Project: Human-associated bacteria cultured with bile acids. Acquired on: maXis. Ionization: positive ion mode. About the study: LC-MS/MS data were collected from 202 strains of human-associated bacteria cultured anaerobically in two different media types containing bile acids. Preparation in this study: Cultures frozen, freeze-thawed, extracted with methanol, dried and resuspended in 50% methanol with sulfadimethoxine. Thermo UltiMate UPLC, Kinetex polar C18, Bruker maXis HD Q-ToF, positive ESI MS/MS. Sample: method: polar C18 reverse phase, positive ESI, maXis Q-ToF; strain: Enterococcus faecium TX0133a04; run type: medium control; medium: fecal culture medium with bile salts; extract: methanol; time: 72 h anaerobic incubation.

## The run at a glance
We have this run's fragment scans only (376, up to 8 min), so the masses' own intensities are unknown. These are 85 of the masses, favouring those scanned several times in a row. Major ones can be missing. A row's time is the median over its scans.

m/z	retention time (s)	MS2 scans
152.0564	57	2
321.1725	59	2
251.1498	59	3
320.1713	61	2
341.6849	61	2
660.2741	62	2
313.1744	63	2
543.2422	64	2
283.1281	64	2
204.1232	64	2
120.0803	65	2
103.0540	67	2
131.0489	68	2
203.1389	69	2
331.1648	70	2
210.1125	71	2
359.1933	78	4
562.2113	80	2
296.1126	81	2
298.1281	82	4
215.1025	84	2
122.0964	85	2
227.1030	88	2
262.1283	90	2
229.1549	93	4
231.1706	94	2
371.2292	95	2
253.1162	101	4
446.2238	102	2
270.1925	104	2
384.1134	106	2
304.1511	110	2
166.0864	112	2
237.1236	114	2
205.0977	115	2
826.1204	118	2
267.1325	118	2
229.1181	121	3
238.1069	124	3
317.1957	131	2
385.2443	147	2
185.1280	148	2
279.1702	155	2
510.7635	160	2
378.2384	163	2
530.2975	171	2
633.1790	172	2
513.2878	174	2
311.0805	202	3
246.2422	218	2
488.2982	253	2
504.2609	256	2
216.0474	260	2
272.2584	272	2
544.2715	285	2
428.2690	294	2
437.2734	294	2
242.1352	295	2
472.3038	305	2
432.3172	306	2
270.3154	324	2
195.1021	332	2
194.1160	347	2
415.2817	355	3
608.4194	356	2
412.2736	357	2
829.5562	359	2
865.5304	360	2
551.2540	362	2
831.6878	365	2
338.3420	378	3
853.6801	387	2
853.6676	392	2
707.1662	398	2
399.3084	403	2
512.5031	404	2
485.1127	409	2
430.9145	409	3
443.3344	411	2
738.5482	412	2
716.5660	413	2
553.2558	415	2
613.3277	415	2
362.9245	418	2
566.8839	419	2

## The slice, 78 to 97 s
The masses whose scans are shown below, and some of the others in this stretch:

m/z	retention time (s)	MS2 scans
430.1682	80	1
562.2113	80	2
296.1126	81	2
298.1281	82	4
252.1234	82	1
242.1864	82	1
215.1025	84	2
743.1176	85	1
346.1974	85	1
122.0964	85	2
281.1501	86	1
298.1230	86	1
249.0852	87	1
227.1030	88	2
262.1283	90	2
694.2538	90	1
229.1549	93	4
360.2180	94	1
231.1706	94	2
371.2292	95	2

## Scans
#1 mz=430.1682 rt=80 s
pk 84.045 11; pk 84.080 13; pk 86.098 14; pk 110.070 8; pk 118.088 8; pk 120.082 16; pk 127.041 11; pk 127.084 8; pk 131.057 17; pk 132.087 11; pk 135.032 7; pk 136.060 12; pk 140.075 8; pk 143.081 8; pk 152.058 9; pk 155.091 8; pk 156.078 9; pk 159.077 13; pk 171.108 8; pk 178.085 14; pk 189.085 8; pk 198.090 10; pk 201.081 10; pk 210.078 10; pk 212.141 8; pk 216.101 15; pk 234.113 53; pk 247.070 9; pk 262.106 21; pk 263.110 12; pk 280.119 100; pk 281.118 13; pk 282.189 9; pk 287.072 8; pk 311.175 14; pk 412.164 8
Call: C19H28NO10+; most likely C19H27NO10 as [M+H]+. No structure assigned. A better scan would help confirm this. Confidence 0.80.
Fragment ions:
84.045 = C4H6NO+
84.080 = C5H10N+
127.041 = C9H5N+•
136.060 = C4H10NO4+
198.090 = C13H12NO+
216.101 = C13H14NO2+
234.113 = C13H16NO3+
262.106 = C14H16NO4+
280.119 = C14H18NO5+
281.118 = C18H17O3+

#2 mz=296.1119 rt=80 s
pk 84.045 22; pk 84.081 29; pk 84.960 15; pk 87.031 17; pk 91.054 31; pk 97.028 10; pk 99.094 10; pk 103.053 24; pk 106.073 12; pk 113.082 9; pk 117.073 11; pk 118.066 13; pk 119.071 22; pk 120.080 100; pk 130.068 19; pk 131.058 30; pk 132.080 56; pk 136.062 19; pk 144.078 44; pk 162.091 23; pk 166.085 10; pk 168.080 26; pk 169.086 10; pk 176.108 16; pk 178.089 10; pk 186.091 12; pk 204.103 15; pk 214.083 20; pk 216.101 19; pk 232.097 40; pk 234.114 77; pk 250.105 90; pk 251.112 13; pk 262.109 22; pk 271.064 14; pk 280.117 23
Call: C14H18NO6+; most likely C14H17NO6 as [M+H]+. No structure assigned. Confidence 0.85.
Chance of each structure for C14H17NO6 [M+H]+:
2-[[(1R)-1-carboxy-2-phenylethyl]amino]pentanedioic acid, O=C(O)CCC(NC(Cc1ccccc1)C(=O)O)C(=O)O: 0.19
something else: 0.81
Fragment ions:
84.045 = C4H6NO+
84.081 = C5H10N+
91.054 = C7H7+
97.028 = C5H5O2+
118.066 = C8H8N+
120.080 = C8H10N+
132.080 = C9H10N+
162.091 = C10H12NO+
168.080 = C12H10N+
186.091 = C12H12NO+
214.083 = C10H14O5+•
216.101 = C13H14NO2+ (loss of CH4O4)
232.097 = C13H14NO3+ (loss of CH2O2 + H2O)

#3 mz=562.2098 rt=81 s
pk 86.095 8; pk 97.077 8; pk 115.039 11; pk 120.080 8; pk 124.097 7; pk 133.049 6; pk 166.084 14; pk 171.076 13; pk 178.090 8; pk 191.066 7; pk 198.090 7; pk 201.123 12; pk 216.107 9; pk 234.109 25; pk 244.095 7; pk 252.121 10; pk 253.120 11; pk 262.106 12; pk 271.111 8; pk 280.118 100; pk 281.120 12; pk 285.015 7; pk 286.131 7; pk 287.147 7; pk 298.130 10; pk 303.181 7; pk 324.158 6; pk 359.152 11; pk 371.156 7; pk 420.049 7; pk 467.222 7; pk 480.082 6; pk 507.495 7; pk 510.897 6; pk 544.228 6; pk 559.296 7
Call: Best ion formula, uncertain: C24H36NO14+. A better scan would help confirm this. Confidence 0.66.
Fragment ions:
115.039 = C5H7O3+
133.049 = C5H9O4+
262.106 = C14H16NO4+
271.111 = C20H15O+
280.118 = C14H18NO5+
298.130 = C14H20NO6+
303.181 = C15H27O6+
371.156 = C14H27O11+

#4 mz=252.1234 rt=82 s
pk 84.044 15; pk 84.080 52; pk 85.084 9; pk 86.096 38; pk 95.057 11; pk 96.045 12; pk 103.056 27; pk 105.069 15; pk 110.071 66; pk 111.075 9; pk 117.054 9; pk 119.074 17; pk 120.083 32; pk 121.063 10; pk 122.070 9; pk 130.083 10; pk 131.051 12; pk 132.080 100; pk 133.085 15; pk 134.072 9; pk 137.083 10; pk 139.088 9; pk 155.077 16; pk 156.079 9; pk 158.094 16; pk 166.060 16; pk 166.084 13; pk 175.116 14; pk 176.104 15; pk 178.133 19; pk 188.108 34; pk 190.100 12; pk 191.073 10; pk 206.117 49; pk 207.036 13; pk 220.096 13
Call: C13H18NO4+; most likely C13H17NO4 as [M+H]+. No structure assigned. Confidence 0.80.
Chance of each structure for C13H17NO4 [M+H]+:
2-[(2-ethoxyacetyl)amino]-3-phenylpropanoic acid, CCOCC(=O)NC(Cc1ccccc1)C(=O)O: 0.14
Dimethachlor OXA, COCCN(C(=O)C(=O)O)c1c(C)cccc1C: 0.13
methyl (2S)-2-[(2-methoxyacetyl)amino]-3-phenylpropanoate, COCC(=O)NC(Cc1ccccc1)C(=O)OC: 0.06
something else: 0.67
Fragment ions:
84.044 = C4H6NO+
84.080 = C5H10N+
86.096 = C5H12N+
96.045 = C5H6NO+
105.069 = C8H9+
117.054 = C5H9O3+
119.074 = C8H9N+•
132.080 = C9H10N+
137.083 = C8H11NO+•
188.108 = C12H14NO+ (loss of CH2O2 + H2O)
190.100 = C12H14O2+•
206.117 = C12H16NO2+ (loss of CH2O2)
220.096 = C12H14NO3+ (loss of CH4O)

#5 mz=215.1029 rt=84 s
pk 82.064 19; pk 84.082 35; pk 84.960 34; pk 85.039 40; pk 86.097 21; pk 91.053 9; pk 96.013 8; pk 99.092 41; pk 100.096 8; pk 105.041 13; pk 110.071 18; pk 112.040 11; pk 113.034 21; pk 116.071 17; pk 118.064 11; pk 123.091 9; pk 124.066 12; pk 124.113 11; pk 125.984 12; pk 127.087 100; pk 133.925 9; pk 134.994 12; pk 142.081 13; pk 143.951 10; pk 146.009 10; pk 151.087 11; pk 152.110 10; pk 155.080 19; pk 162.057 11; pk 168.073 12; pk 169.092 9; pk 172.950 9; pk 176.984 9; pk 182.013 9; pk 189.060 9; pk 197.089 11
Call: C9H15N2O4+; most likely C9H14N2O4 as [M+H]+. No structure assigned. Confidence 0.76.
Fragment ions:
85.039 = C3H5N2O+
86.097 = C5H12N+
99.092 = C5H11N2+
112.040 = C5H6NO2+
113.034 = C4H5N2O2+
116.071 = C5H10NO2+ (loss of C4H5NO2)
118.064 = C8H8N+
123.091 = C7H11N2+ (loss of C2H4O4)
127.087 = C6H11N2O+ (loss of C3H4O3)
151.087 = C8H11N2O+ (loss of CH2O2 + H2O)

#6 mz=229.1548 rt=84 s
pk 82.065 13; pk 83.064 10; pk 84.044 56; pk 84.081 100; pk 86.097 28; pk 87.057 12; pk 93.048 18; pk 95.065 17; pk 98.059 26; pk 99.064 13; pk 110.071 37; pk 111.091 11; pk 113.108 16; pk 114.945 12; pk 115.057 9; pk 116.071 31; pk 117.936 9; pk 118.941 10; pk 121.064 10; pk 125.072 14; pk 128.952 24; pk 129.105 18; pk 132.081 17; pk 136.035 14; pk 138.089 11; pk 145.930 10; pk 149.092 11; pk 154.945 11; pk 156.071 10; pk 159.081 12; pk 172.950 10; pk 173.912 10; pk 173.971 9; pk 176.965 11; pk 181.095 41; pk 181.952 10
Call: C11H21N2O3+; most likely C11H20N2O3 as [M+H]+. No structure assigned.

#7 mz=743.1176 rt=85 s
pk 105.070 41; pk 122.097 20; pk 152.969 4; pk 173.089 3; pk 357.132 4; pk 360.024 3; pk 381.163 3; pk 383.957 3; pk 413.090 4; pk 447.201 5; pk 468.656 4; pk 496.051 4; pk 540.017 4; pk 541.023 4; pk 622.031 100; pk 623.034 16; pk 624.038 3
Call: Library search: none. Formula: undetermined. Low-mass fragments fit 122.097 C8H12N+, 105.070 C8H9+.

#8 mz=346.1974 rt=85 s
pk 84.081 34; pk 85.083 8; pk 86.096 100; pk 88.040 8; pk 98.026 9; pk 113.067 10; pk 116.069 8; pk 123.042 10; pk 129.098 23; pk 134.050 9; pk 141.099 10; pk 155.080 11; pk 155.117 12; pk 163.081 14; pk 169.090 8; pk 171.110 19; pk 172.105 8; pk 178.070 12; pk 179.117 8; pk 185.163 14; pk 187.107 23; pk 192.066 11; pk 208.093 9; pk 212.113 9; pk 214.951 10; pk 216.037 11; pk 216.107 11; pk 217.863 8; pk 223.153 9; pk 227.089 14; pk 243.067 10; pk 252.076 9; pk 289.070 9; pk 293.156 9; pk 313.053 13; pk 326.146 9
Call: Best ion formula, uncertain: C15H28N3O6+. Confidence 0.53.
Chance of each structure for C15H27N3O6 [M+H]+:
Leu-Asp-Val, CC(C)CC(N)C(=O)NC(CC(=O)O)C(=O)NC(C(=O)O)C(C)C: 0.07
Ile-Val-Asp, CCC(C)C(N)C(=O)NC(C(=O)NC(CC(=O)O)C(=O)O)C(C)C: 0.04
Leu-Val-Asp, CC(C)CC(N)C(=O)NC(C(=O)NC(CC(=O)O)C(=O)O)C(C)C: 0.04
CC(C)(C)NC(=O)NC(C(=O)NC(CC(=O)O)C(=O)O)C(C)(C)C (in silico): 0.04
something else: 0.81
Fragment ions:
84.081 = C5H10N+
86.096 = C5H12N+
88.040 = C3H6NO2+
123.042 = C5H5N3O+•
155.117 = C8H15N2O+
178.070 = C6H12NO5+
179.117 = C10H15N2O+
187.107 = C8H15N2O3+
208.093 = C6H14N3O5+
212.113 = C7H18NO6+
216.037 = C7H8N2O6+•
223.153 = C10H23O5+
227.089 = C9H13N3O4+•

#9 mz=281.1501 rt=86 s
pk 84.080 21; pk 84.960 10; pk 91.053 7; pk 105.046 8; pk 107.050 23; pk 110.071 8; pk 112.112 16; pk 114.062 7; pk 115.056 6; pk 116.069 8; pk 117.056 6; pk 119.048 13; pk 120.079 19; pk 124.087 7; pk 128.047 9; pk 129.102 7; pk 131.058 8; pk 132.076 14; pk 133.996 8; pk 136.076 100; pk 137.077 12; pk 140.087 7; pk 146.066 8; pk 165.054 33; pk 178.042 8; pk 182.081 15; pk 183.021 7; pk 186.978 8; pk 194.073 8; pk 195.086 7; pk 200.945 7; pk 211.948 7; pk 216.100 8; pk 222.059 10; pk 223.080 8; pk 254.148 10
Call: C14H21N2O4+; most likely C14H20N2O4 as [M+H]+. No structure assigned. Confidence 0.80. Class: Carboxylic acids and derivatives.
Chance of each structure for C14H20N2O4 [M+H]+:
2-(4-aminopentanoylamino)-3-(4-hydroxyphenyl)propanoic acid, CC(N)CCC(=O)NC(Cc1ccc(O)cc1)C(=O)O: 0.14
CC(C)(N)CC(=O)NC(Cc1ccc(O)cc1)C(=O)O: 0.10
2-(3-aminopentanoylamino)-3-(4-hydroxyphenyl)propanoic acid, CCC(N)CC(=O)NC(Cc1ccc(O)cc1)C(=O)O: 0.07
CC(C)(CN)C(=O)NC(Cc1ccc(O)cc1)C(=O)O: 0.05
CCCC(N)C(=O)NC(Cc1ccc(O)cc1)C(=O)O: 0.04
something else: 0.60
Fragment ions:
84.080 = C5H10N+
91.053 = C7H7+
107.050 = C7H7O+
112.112 = C7H14N+
129.102 = C6H13N2O+
136.076 = C8H10NO+
165.054 = C9H9O3+
182.081 = C9H12NO3+ (loss of C5H9NO)

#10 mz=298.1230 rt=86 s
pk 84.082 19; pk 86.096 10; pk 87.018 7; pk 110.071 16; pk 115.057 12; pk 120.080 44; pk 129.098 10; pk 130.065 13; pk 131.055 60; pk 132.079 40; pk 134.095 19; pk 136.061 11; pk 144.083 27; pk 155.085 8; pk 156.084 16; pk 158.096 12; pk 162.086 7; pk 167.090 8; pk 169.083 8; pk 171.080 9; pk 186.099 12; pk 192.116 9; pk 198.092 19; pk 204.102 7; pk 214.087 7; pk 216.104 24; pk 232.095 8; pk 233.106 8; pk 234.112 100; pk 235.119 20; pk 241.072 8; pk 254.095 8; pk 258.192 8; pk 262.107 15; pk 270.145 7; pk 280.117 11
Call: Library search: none. Formula: undetermined. Low-mass fragments fit 158.096 C11H12N+, 130.065 C9H8N+, 120.080 C8H10N+, 110.071 C5H8N3+, 86.096 C5H12N+. Possible markers: 120.080 (phenylalanine immonium), 110.071 (histidine immonium).

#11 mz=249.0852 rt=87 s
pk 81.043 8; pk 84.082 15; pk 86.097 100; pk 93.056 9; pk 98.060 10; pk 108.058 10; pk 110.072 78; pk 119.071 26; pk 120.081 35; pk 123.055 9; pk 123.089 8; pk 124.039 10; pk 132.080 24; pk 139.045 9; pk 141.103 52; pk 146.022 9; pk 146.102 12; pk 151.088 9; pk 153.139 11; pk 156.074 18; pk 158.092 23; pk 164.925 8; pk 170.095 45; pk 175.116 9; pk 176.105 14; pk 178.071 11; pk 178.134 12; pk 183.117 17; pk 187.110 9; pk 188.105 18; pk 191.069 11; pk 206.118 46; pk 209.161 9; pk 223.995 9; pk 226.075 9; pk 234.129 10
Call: C10H14N2NaO4+; most likely C10H14N2O4 as [M+Na]+. No structure assigned. A better scan would help confirm this. Confidence 0.73.
Chance of each structure for C10H14N2O4 [M+Na]+:
Carbidopa, CC(Cc1ccc(O)c(O)c1)(NN)C(=O)O: 0.28
Porphobilinogen, NCc1[nH]cc(CCC(=O)O)c1CC(=O)O: 0.08
something else: 0.64
Fragment ions:
81.043 = C2H6N2Na+
86.097 = C5H12N+
98.060 = C5H8NO+
120.081 = C8H10N+
123.055 = C6H7N2O+
124.039 = C6H6NO2+
141.103 = C7H13N2O+
146.022 = C6H5NNaO2+
191.069 = C9H12NaO3+ (loss of CH2N2O)

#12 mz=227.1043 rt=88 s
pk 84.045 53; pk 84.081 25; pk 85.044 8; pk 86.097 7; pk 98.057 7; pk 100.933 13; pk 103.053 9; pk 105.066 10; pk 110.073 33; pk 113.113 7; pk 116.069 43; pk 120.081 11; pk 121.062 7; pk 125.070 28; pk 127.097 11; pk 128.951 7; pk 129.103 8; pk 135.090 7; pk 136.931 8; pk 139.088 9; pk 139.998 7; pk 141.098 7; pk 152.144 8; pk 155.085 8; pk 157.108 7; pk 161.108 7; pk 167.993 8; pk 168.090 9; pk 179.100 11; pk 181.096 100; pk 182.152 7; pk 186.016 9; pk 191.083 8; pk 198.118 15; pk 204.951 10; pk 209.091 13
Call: Elutes with scan 11, and together they fit one molecule, C10H14N2O4, as [M+Na]+ there and [M+H]+ here. That would make the ion C10H15N2O4+.

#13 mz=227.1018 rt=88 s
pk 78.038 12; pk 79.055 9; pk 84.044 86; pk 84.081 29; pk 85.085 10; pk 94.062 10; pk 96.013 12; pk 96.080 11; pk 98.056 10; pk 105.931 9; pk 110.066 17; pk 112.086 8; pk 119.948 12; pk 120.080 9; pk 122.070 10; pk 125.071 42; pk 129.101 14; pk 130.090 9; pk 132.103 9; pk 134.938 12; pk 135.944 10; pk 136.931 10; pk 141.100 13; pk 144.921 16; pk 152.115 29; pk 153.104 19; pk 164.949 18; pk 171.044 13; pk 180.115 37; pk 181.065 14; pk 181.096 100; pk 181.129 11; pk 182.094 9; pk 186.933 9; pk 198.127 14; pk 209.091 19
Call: Appears at about the same time as scan 11, and together they fit one molecule, C10H14N2O4, as [M+Na]+ there and [M+H]+ here. So this ion is probably C10H15N2O4+.

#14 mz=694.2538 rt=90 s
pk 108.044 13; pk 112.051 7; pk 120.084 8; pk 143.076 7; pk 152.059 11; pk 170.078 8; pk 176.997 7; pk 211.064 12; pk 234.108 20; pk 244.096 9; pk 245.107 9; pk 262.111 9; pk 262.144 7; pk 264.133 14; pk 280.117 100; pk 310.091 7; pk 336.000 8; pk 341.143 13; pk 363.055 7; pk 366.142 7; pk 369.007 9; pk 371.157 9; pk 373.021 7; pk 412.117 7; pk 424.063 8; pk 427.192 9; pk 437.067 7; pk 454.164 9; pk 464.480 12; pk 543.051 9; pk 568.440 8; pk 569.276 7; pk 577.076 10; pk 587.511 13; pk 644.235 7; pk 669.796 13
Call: Best ion formula, uncertain: C29H44NO18+. A better scan would help confirm this. Confidence 0.78.
Fragment ions:
211.064 = C13H9NO2+•
244.096 = C14H14NO3+
262.144 = C15H20NO3+
280.117 = C14H18NO5+
310.091 = C14H16NO7+
341.143 = C13H25O10+
363.055 = C13H15O12+
369.007 = C14H9O12+

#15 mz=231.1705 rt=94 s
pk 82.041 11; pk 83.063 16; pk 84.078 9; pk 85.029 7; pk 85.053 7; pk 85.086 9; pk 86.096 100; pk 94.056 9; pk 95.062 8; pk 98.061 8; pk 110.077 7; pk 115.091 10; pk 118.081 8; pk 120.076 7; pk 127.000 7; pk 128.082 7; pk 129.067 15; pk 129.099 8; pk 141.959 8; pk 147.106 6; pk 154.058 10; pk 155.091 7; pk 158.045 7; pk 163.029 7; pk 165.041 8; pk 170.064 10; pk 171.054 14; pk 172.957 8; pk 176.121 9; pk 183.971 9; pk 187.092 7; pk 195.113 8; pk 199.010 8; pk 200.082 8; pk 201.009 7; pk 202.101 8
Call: Best ion formula, uncertain: C11H23N2O3+. Confidence 0.57. Class: Carboxylic acids and derivatives.
Fragment ions:
85.029 = C4H5O2+
86.096 = C5H12N+
98.061 = C5H8NO+
129.067 = C5H9N2O2+

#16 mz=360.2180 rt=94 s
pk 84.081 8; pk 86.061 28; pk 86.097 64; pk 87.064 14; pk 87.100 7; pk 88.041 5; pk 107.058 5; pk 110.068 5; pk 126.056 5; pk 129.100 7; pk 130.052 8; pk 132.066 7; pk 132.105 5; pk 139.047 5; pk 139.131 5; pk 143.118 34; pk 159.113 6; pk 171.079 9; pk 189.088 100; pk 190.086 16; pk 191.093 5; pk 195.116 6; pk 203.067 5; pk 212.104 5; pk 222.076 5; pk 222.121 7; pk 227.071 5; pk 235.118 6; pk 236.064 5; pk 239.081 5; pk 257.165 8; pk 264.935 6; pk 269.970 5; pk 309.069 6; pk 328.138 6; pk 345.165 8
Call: Best ion formula, uncertain: C21H30NO4+. A better scan would help confirm this. Much of the strong signal is not assigned to this ion.

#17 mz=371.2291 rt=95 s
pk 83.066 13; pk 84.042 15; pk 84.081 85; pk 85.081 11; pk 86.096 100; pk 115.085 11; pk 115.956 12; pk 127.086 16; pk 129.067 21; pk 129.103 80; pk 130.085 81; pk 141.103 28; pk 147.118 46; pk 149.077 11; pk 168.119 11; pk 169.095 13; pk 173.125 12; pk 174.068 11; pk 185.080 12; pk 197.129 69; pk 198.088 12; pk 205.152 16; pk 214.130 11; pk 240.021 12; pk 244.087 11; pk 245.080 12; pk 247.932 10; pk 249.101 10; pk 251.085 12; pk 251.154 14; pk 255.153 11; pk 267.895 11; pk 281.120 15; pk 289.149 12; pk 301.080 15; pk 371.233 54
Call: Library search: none. Formula candidates: C17H31N4O5+ 0.09. Low-mass fragments fit 141.103 C7H13N2O+, 129.103 C6H13N2O+, 86.096 C5H12N+, 84.081 C5H10N+. Possible markers: 86.096 (leucine or isoleucine immonium), 84.081 (lysine or pipecolate immonium).

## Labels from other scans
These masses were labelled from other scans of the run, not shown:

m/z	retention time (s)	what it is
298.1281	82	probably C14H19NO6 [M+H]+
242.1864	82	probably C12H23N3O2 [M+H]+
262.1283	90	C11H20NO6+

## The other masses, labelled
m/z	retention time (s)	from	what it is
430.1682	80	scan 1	probably C19H27NO10 [M+H]+
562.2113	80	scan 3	tentatively C24H36NO14+
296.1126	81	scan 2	probably C14H17NO6 [M+H]+
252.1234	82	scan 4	probably C13H17NO4 [M+H]+
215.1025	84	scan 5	probably C9H14N2O4 [M+H]+
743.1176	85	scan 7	not assigned
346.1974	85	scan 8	tentatively C15H28N3O6+
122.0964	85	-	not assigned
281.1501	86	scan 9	probably C14H20N2O4 [M+H]+
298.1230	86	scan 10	not assigned
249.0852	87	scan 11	probably C10H14N2O4 [M+Na]+
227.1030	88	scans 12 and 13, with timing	probably [M+H]+ of the molecule that gives 249.0852 (C10H14N2O4)
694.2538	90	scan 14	tentatively C29H44NO18+
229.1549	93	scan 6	probably C11H20N2O3 [M+H]+
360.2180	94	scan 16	tentatively C21H30NO4+ (the spectrum may be mixed)
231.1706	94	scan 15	tentatively C11H23N2O3+
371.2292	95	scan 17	not assigned

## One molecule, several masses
- At 87 s, 2 masses probably come from one molecule, C10H14N2O4: 249.0852 [M+Na]+ and 227.1030 [M+H]+.